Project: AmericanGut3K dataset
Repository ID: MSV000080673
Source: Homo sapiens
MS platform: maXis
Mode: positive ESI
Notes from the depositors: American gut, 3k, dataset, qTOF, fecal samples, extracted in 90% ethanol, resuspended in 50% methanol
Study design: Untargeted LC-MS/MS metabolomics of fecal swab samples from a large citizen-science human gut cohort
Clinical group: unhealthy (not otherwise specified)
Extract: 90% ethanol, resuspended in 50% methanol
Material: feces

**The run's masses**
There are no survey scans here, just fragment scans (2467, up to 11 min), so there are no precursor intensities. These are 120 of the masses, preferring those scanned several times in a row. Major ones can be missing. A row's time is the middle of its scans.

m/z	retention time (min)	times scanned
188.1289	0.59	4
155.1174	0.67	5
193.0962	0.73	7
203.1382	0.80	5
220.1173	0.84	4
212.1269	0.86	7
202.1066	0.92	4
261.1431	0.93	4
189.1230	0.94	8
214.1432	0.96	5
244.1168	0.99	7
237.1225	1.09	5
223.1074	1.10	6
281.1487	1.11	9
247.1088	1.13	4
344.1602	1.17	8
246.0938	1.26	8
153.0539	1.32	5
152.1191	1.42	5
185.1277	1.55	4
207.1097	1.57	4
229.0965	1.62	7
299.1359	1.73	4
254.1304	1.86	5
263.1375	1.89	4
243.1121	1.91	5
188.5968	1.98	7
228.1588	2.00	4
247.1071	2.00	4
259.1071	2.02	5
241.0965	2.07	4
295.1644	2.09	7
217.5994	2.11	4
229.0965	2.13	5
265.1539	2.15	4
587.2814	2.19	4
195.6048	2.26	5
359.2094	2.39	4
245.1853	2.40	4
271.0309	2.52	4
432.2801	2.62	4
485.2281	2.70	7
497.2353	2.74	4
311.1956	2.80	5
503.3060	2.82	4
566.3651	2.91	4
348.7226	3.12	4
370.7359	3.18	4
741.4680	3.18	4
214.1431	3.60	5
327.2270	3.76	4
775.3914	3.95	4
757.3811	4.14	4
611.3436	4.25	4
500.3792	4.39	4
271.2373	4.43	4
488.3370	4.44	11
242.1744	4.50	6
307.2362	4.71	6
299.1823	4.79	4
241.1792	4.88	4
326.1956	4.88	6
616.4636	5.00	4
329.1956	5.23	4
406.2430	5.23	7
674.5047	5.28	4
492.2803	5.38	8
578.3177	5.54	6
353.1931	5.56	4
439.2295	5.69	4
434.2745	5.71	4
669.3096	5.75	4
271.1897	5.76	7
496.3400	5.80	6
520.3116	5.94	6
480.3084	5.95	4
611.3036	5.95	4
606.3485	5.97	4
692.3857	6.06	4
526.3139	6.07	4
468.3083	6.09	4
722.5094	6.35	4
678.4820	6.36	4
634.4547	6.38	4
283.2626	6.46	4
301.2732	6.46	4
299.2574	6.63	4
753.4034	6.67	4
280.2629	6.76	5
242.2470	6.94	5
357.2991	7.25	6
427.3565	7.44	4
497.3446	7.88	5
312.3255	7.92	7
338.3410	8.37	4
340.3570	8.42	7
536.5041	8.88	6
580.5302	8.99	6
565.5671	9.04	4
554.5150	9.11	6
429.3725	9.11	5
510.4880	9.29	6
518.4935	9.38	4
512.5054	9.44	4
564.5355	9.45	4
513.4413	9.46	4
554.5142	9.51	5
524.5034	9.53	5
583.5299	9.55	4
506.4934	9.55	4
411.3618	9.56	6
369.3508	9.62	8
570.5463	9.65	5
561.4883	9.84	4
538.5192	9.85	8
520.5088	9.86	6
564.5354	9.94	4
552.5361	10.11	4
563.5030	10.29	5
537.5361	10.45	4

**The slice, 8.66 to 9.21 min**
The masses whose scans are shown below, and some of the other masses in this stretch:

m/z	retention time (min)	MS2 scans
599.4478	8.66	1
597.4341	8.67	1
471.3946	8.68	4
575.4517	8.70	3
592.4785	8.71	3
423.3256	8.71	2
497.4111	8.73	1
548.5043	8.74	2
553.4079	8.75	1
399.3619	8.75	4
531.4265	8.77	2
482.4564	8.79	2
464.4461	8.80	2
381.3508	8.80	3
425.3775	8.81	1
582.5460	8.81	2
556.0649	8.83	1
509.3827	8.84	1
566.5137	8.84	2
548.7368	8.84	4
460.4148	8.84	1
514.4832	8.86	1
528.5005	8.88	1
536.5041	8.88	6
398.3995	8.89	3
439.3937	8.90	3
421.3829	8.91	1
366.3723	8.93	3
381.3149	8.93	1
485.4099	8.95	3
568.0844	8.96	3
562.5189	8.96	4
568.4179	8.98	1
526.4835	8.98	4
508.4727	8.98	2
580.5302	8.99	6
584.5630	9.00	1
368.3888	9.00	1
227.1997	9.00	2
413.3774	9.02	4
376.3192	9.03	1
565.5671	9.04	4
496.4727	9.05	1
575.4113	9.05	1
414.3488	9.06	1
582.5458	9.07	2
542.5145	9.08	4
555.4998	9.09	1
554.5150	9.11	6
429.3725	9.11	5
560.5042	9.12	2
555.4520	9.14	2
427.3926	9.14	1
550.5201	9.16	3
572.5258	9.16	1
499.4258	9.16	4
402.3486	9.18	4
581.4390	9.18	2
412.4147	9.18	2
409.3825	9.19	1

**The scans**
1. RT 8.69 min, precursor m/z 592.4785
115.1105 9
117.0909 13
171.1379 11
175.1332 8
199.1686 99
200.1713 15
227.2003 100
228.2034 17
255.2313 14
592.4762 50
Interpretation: Best ion formula, uncertain: C32H66NO8+. Another ion of the same compound would help confirm this. (p = 0.72).
Fragment ions:
- m/z 115.1105 C7H15O+
- m/z 117.0909 C6H13O2+
- m/z 171.1379 C10H19O2+
- m/z 175.1332 C9H19O3+
- m/z 199.1686 C12H23O2+
- m/z 227.2003 C14H27O2+
- m/z 255.2313 C16H31O2+
- m/z 592.4762 precursor

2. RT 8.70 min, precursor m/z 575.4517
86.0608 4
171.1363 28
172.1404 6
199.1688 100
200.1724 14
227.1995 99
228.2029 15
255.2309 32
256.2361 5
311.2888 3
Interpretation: Ion formula C32H63O8+; adduct and structure open. This scan alone may not settle the call. (p = 0.92).
Fragment ions:
- m/z 199.1688 C12H23O2+
- m/z 227.1995 C14H27O2+
- m/z 255.2309 C16H31O2+
Structure candidates for C32H62O8 [M+H]+, most likely first:
- CCCCCCCCCCCC(=O)OCCOCCOCCOCCOCCOC(=O)CCCCCCCCC, p=0.10
- something else, p=0.90

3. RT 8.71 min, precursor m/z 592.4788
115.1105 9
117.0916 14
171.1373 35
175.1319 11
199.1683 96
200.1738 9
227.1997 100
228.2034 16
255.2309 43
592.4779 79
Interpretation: Best ion formula, uncertain: C32H66NO8+. Another ion of the same compound would help confirm this. (p = 0.66).
Fragment ions:
- m/z 115.1105 C7H15O+
- m/z 117.0916 C6H13O2+
- m/z 171.1373 C10H19O2+
- m/z 175.1319 C9H19O3+
- m/z 199.1683 C12H23O2+
- m/z 227.1997 C14H27O2+
- m/z 255.2309 C16H31O2+
- m/z 592.4779 precursor

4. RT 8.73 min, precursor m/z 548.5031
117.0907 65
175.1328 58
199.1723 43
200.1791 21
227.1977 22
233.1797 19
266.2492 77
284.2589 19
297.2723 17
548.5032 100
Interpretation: Small ions: 117.0907 C6H13O2+. No confident formula. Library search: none.

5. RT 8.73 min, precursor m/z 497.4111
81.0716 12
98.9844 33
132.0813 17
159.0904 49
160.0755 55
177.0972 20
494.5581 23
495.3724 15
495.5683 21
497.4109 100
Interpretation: A weak lead: FA 22:1 amide of serotonin, C32H52N2O2, [M+H]+.

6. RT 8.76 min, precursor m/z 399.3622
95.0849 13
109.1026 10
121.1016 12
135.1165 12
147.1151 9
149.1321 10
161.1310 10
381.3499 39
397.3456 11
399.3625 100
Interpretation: Ion formula C28H47O+; adduct and structure open. (p = 0.99).
Fragment ions:
- m/z 95.0849 C7H11+
- m/z 121.1016 C9H13+
- m/z 135.1165 C10H15+
- m/z 149.1321 C11H17+
- m/z 161.1310 C12H17+
- m/z 381.3499 C28H45+
- m/z 399.3625 precursor
Structure candidates for C28H46O [M+H]+, most likely first:
- campesta-7,22E-dien-3beta-ol, CC(C)C(C)C=CC(C)C1CCC2C3=CCC4CC(O)CCC4(C)C3CCC21C, p=0.25
- 24-Methylenecholesterol, C=C(CCC(C)C1CCC2C3CC=C4CC(O)CCC4(C)C3CCC12C)C(C)C, p=0.14
- CCC(C)C=CCC(C)C1CCC2C3CC=C4CC(O)CCC4(C)C3CCC12C, p=0.07
- CC(C)CC=CCC(C)C1CCC2C3CC=C4CC(O)CCC4(C)C3CCC12C, p=0.06
- something else, p=0.48

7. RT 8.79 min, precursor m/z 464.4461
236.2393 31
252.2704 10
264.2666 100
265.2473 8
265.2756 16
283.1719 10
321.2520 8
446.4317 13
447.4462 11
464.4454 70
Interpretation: Ion formula C30H58NO2+; adduct and structure open. (p = 0.92). Class: Sphingolipids.
Fragment ions:
- m/z 264.2666 C18H34N+
- m/z 464.4454 precursor

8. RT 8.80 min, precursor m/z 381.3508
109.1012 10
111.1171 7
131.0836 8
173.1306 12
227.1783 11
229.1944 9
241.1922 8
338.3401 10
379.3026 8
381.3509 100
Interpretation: Ion formula C28H45+; adduct and structure open. Another ion of the same compound would help confirm this.

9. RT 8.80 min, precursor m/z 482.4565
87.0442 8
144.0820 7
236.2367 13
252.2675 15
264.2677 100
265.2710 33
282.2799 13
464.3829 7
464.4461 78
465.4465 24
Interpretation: The fragments point to ceramide: Cer 18:1;O2/12:0, C30H59NO3, [M+H]+.
Fragment ions:
- m/z 87.0442 C4H7O2+
- m/z 236.2367 C16H30N+
- m/z 252.2675 C17H34N+
- m/z 264.2677 C18H34N+
- m/z 464.4461 C30H58NO2+

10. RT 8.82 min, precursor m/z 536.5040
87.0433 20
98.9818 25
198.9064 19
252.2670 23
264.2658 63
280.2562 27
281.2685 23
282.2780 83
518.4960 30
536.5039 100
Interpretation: Level 3: Cer 18:1;O2/16:1 | C34H65NO3 | [M+H]+. Double-bond positions are not determined.
Fragment ions:
- m/z 87.0433 C4H7O2+
- m/z 252.2670 C17H34N+
- m/z 282.2780 C18H36NO+
- m/z 536.5039 precursor

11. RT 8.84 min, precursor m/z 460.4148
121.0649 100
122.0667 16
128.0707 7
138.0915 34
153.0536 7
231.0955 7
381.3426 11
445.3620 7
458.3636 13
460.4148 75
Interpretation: Ion C30H54NO2+, likely [M+H]+ of C30H53NO2; structure open. (p = 0.74).
Fragment ions:
- m/z 121.0649 C8H9O+
- m/z 128.0707 C6H10NO2+
- m/z 138.0915 C8H12NO+
- m/z 460.4148 precursor

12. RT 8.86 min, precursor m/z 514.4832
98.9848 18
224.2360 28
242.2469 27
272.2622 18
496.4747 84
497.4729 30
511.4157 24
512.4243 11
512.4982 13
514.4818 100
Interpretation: Ion formula C31H64NO4+; adduct and structure open.

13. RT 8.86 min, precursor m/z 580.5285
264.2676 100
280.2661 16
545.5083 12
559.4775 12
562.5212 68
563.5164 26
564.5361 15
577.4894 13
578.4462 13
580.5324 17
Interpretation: Ion C36H70NO4+, likely [M+H]+ of C36H69NO4; structure open.

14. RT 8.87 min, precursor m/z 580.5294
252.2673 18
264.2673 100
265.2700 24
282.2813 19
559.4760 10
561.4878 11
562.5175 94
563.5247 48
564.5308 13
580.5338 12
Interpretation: Ion C36H70NO4+, likely [M+H]+ of C36H69NO4; structure open. (p = 0.96). Class: Sphingolipids.
Fragment ions:
- m/z 252.2673 C17H34N+
- m/z 264.2673 C18H34N+
- m/z 562.5175 C36H68NO3+
- m/z 580.5338 precursor

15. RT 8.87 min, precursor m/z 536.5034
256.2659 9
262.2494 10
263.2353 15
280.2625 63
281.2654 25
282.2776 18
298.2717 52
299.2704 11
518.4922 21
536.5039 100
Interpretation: Ion formula C34H66NO3+; adduct and structure open. This scan alone may not settle the call. (p = 0.95).
Fragment ions:
- m/z 263.2353 C18H31O+
- m/z 280.2625 C18H34NO+
- m/z 282.2776 C18H36NO+
- m/z 298.2717 C18H36NO2+
- m/z 518.4922 C34H64NO2+
- m/z 536.5039 precursor

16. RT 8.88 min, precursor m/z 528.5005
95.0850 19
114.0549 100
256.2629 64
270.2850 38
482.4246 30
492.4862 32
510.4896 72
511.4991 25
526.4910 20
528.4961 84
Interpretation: Ion formula C32H66NO4+; adduct and structure open. This scan alone may not settle the call.

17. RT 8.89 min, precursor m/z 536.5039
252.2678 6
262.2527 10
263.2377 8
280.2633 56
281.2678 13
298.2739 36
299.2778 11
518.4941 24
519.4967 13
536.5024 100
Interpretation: Ion formula C34H66NO3+; adduct and structure open. (p = 1.00).
Fragment ions:
- m/z 252.2678 C17H34N+
- m/z 262.2527 C18H32N+
- m/z 280.2633 C18H34NO+
- m/z 298.2739 C18H36NO2+
- m/z 518.4941 C34H64NO2+
- m/z 536.5024 precursor

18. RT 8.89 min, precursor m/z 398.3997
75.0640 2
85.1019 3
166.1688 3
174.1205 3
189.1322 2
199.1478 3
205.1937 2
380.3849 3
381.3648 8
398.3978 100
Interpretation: Best ion formula, uncertain: C25H52NO2+. This scan alone may not settle the call.

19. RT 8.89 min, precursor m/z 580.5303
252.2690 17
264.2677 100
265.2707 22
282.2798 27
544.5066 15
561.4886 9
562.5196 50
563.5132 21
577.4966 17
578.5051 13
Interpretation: Ion C36H70NO4+, likely [M+H]+ of C36H69NO4; structure open. (p = 0.92). Class: Sphingolipids.
Fragment ions:
- m/z 252.2690 C17H34N+
- m/z 264.2677 C18H34N+
- m/z 544.5066 C36H66NO2+
- m/z 562.5196 C36H68NO3+

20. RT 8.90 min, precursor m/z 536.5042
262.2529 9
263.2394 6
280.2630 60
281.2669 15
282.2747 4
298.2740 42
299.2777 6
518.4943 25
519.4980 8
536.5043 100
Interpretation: Ion C34H66NO3+, likely [M+H]+ of C34H65NO3; structure open. (p = 0.94).
Fragment ions:
- m/z 262.2529 C18H32N+
- m/z 280.2630 C18H34NO+
- m/z 298.2740 C18H36NO2+
- m/z 518.4943 C34H64NO2+
- m/z 536.5043 precursor

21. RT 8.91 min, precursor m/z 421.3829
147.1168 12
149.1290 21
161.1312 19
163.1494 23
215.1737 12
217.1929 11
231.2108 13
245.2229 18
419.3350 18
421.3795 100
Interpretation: Best ion formula, uncertain: C31H49+. This scan alone may not settle the call.

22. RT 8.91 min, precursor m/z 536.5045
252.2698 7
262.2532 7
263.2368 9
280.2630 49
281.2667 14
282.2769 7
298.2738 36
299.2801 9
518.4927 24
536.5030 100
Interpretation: Ion formula C34H66NO3+; adduct and structure open. (p = 1.00).
Fragment ions:
- m/z 262.2532 C18H32N+
- m/z 263.2368 C18H31O+
- m/z 280.2630 C18H34NO+
- m/z 282.2769 C18H36NO+
- m/z 298.2738 C18H36NO2+
- m/z 518.4927 C34H64NO2+
- m/z 536.5030 precursor

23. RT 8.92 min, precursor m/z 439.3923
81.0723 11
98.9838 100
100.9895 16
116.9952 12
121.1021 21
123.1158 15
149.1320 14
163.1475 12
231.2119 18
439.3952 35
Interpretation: Small ions: 163.1475 C12H19+, 149.1320 C11H17+, 123.1158 C9H15+. No confident formula. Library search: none.

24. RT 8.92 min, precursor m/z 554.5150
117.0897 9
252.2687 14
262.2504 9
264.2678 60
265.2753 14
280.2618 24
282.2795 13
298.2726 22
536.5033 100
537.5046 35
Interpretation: [M+H]+ of Cer 34:1;O3, C34H67NO4. (p = 0.93).
Fragment ions:
- m/z 117.0897 C6H13O2+
- m/z 252.2687 C17H34N+
- m/z 264.2678 C18H34N+
- m/z 280.2618 C18H34NO+
- m/z 282.2795 C18H36NO+
- m/z 298.2726 C18H36NO2+
- m/z 536.5033 C34H66NO3+

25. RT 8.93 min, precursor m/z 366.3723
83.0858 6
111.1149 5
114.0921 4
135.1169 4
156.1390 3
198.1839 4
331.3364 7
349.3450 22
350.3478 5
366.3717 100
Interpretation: A weak lead: FA 24:1 amide, C24H47NO, [M+H]+. (p = 0.59).
Fragment ions:
- m/z 83.0858 C6H11+
- m/z 135.1169 C10H15+
- m/z 198.1839 C12H24NO+
- m/z 331.3364 C24H43+
- m/z 349.3450 C24H45O+
- m/z 366.3717 precursor

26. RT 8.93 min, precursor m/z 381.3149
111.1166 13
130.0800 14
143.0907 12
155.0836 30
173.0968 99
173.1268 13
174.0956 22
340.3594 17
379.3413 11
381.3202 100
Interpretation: Small ions: 111.1166 C8H15+. No confident formula. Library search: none.

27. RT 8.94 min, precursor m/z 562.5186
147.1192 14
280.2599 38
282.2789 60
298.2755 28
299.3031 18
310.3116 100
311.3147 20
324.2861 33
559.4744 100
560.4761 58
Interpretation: Comes out with scan 13, and together they fit one molecule, C36H69NO4, as [M+H]+ there and [M+H-H2O]+ here. The ion is then C36H68NO3+.

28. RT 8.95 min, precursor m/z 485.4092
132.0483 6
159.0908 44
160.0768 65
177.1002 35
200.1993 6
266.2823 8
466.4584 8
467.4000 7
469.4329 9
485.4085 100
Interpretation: Ion formula C31H53N2O2+; adduct and structure open.

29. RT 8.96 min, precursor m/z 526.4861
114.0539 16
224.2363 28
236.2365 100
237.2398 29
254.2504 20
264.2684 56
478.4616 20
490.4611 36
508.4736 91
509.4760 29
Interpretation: Ion formula C32H64NO4+; adduct and structure open. (p = 1.00).
Fragment ions:
- m/z 114.0539 C5H8NO2+
- m/z 224.2363 C15H30N+
- m/z 236.2365 C16H30N+
- m/z 264.2684 C18H34N+
- m/z 478.4616 C31H60NO2+
- m/z 490.4611 C32H60NO2+
- m/z 508.4736 C32H62NO3+

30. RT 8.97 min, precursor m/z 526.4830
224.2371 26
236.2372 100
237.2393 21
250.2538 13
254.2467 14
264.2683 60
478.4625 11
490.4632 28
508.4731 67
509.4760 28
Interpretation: Ion formula C32H64NO4+; adduct and structure open. (p = 1.00).
Fragment ions:
- m/z 224.2371 C15H30N+
- m/z 236.2372 C16H30N+
- m/z 254.2467 C16H32NO+
- m/z 264.2683 C18H34N+
- m/z 478.4625 C31H60NO2+
- m/z 508.4731 C32H62NO3+

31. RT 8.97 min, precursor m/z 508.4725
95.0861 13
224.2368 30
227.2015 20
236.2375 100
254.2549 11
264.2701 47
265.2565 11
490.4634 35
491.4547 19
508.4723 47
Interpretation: Likely the lipid Cer 32:2;O2 (C32H61NO3, [M+H]+). (p = 0.75).
Fragment ions:
- m/z 95.0861 C7H11+
- m/z 224.2368 C15H30N+
- m/z 236.2375 C16H30N+
- m/z 508.4723 precursor

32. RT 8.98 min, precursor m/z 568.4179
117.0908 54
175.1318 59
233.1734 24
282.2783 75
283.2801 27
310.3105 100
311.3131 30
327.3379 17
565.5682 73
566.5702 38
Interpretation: Best ion formula, uncertain: C32H58NO7+. This scan alone may not settle the call. (p = 0.78).
Fragment ions:
- m/z 117.0908 C6H13O2+
- m/z 175.1318 C9H19O3+
- m/z 233.1734 C12H25O4+
- m/z 282.2783 C18H36NO+
- m/z 310.3105 C20H40NO+

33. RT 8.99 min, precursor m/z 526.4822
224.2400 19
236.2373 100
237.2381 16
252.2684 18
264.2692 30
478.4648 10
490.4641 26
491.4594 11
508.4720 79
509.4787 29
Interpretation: Ion formula C32H64NO4+; adduct and structure open. This scan alone may not settle the call. (p = 0.98).
Fragment ions:
- m/z 236.2373 C16H30N+
- m/z 252.2684 C17H34N+
- m/z 264.2692 C18H34N+
- m/z 508.4720 C32H62NO3+

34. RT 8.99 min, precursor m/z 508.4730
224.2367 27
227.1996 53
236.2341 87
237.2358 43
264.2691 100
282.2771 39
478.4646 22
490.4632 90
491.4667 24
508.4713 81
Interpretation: Fragments are those of a ceramide. Mass fits Cer 18:1;O2/14:1, C32H61NO3, as [M+H]+.
Fragment ions:
- m/z 224.2367 C15H30N+
- m/z 227.1996 C14H27O2+
- m/z 264.2691 C18H34N+
- m/z 282.2771 C18H36NO+
- m/z 508.4713 precursor

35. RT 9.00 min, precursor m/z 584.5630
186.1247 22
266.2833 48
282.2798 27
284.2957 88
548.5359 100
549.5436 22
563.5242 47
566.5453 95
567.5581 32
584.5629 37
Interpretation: Best ion formula, uncertain: C36H74NO4+.

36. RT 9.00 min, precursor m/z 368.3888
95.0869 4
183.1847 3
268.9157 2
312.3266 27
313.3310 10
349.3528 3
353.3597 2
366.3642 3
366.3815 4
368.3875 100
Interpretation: Best ion formula, uncertain: C24H50NO+. (p = 0.80).
Fragment ions:
- m/z 312.3266 C20H42NO+
- m/z 368.3875 precursor

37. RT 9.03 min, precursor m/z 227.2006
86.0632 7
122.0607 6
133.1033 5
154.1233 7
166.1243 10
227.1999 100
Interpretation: Best ion formula, uncertain: C14H27O2+. May be an in-source fragment.

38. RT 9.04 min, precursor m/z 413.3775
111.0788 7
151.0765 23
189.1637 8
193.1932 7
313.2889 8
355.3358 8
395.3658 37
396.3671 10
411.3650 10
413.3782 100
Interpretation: Ion formula C29H49O+; adduct and structure open. (p = 0.99). Class: Steroids and steroid derivatives.
Fragment ions:
- m/z 189.1637 C14H21+
- m/z 313.2889 C23H37+
- m/z 355.3358 C26H43+
- m/z 395.3658 C29H47+
- m/z 413.3782 precursor
Structure candidates for C29H48O [M+H]+, most likely first:
- 24-Methylenelophenol, C=C(CCC(C)C1CCC2C3=CCC4C(C)C(O)CCC4(C)C3CCC21C)C(C)C, p=0.12
- CC(C)CCCC(C)C1CCC2C3=CC=C4C(C)(C)C(O)CCC4(C)C3CCC21C, p=0.10
- C=C(CCC(C)C1CCC2C3=C(CCC21C)C1(C)C(O)CCC(C)C1CC3)C(C)C, p=0.09
- C=C(C)C(C)CCC(C)C1CCC2C3=C(CCC21C)C1(C)CCC(O)C(C)C1CC3, p=0.08
- something else, p=0.61

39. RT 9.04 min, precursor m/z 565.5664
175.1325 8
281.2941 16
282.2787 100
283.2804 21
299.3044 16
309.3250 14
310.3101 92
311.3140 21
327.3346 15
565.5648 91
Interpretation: Likely N-[2-(hexadecanoylamino)ethyl]octadecanamide, CCCCCCCCCCCCCCCCCC(=O)NCCNC(=O)CCCCCCCCCCCCCCC or a close isomer (C36H72N2O2, [M+H]+). (p = 0.72). Class: Fatty Acyls.
Fragment ions:
- m/z 281.2941 C18H37N2+
- m/z 282.2787 C18H36NO+
- m/z 299.3044 C18H39N2O+
- m/z 309.3250 C20H41N2+
- m/z 310.3101 C20H40NO+
- m/z 327.3346 C20H43N2O+
- m/z 565.5648 precursor

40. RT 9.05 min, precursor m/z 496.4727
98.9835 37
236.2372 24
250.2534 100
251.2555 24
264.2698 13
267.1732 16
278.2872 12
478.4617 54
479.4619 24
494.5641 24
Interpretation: Ion C31H62NO3+, likely [M+H]+ of C31H61NO3; structure open. (p = 0.95). Class: Sphingolipids.
Fragment ions:
- m/z 236.2372 C16H30N+
- m/z 250.2534 C17H32N+
- m/z 478.4617 C31H60NO2+

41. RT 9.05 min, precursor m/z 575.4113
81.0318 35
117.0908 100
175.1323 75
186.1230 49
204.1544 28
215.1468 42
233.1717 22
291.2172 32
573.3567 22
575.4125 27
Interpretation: Small ions: 117.0908 C6H13O2+. No confident formula. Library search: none.

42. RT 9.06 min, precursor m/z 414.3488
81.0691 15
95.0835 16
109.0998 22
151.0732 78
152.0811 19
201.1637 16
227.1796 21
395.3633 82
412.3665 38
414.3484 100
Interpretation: Small ions: 152.0811 C7H10N3O+, 81.0691 C6H9+. No confident formula. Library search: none.

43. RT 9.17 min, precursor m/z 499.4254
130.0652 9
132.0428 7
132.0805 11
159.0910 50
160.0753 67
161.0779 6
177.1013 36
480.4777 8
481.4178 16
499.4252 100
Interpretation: Level 2: N-behenoyl-5-hydroxytryptamide | C32H54N2O2 | [M+H]+ | CCCCCCCCCCCCCCCCCCCCCC(=O)NCCc1c[nH]c2ccc(O)cc12 Chain isomers are possible. (Organoheterocyclic compounds / Indoles and derivatives).
Fragment ions:
- m/z 130.0652 C9H8N+
- m/z 132.0805 C9H10N+
- m/z 159.0910 C10H11N2+
- m/z 160.0753 C10H10NO+
- m/z 177.1013 C10H13N2O+

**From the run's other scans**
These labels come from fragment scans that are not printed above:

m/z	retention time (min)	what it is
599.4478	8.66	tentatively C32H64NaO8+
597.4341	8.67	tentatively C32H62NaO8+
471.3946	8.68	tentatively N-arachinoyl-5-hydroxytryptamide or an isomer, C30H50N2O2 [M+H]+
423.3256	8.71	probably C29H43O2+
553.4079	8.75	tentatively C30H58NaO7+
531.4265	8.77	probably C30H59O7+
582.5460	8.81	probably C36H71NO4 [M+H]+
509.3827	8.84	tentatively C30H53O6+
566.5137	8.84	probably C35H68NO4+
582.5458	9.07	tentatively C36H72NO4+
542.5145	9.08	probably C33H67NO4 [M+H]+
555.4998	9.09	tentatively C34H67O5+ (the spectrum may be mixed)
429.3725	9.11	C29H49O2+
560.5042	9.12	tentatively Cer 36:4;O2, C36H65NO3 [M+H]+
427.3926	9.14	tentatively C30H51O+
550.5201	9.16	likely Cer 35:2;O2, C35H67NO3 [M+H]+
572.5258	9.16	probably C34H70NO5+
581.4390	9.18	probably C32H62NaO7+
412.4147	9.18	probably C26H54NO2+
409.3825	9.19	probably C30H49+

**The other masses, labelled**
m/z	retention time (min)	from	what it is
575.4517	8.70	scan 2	probably C32H63O8+
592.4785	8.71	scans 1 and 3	tentatively C32H66NO8+
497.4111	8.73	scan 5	tentatively FA 22:1 amide of serotonin, C32H52N2O2 [M+H]+
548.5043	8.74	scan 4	not assigned
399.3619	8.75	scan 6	C28H47O+
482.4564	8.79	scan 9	Cer 18:1;O2/12:0, C30H59NO3 [M+H]+
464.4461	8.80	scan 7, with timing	probably [M+H-H2O]+ of the molecule that gives 482.4564 (Cer 18:1;O2/12:0)
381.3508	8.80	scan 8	probably C28H45+
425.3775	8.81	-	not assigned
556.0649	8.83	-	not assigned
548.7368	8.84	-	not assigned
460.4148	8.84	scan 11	probably C30H53NO2 [M+H]+
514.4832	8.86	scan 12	probably C31H64NO4+
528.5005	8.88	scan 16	probably C32H66NO4+
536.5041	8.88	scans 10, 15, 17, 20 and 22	Cer 18:1;O2/16:1, C34H65NO3 [M+H]+
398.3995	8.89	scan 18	tentatively C25H52NO2+
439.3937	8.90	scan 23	not assigned
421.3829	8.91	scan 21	tentatively C31H49+
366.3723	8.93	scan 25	tentatively FA 24:1 amide, C24H47NO [M+H]+, usually a lab contaminant
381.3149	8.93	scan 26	not assigned
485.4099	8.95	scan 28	probably C31H53N2O2+
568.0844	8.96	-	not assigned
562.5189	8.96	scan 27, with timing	probably [M+H-H2O]+ of the molecule that gives 580.5302 (C36H69NO4)
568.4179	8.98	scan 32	tentatively C32H58NO7+
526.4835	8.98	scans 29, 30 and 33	C32H64NO4+
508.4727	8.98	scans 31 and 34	likely Cer 32:2;O2, C32H61NO3 [M+H]+
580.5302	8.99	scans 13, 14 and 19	probably C36H69NO4 [M+H]+
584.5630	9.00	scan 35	tentatively C36H74NO4+
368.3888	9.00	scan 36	tentatively C24H50NO+
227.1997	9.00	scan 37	tentatively C14H27O2+
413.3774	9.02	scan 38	C29H49O+
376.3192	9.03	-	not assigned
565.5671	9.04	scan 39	likely N-[2-(hexadecanoylamino)ethyl]octadecanamide or an isomer, C36H72N2O2 [M+H]+, usually a lab contaminant
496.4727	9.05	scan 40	probably C31H61NO3 [M+H]+
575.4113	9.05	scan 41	not assigned
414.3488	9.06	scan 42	not assigned
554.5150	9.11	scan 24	Cer 34:1;O3, C34H67NO4 [M+H]+
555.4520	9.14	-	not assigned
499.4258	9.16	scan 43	putatively N-behenoyl-5-hydroxytryptamide or an isomer, C32H54N2O2 [M+H]+
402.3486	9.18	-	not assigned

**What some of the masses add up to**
- At 8.79 min, 2 masses probably come from one molecule, Cer 18:1;O2/12:0 (C30H59NO3): 482.4564 [M+H]+ and 464.4461 [M+H-H2O]+.
- At 8.99 min, 2 masses probably come from one molecule, C36H69NO4: 580.5302 [M+H]+ and 562.5189 [M+H-H2O]+.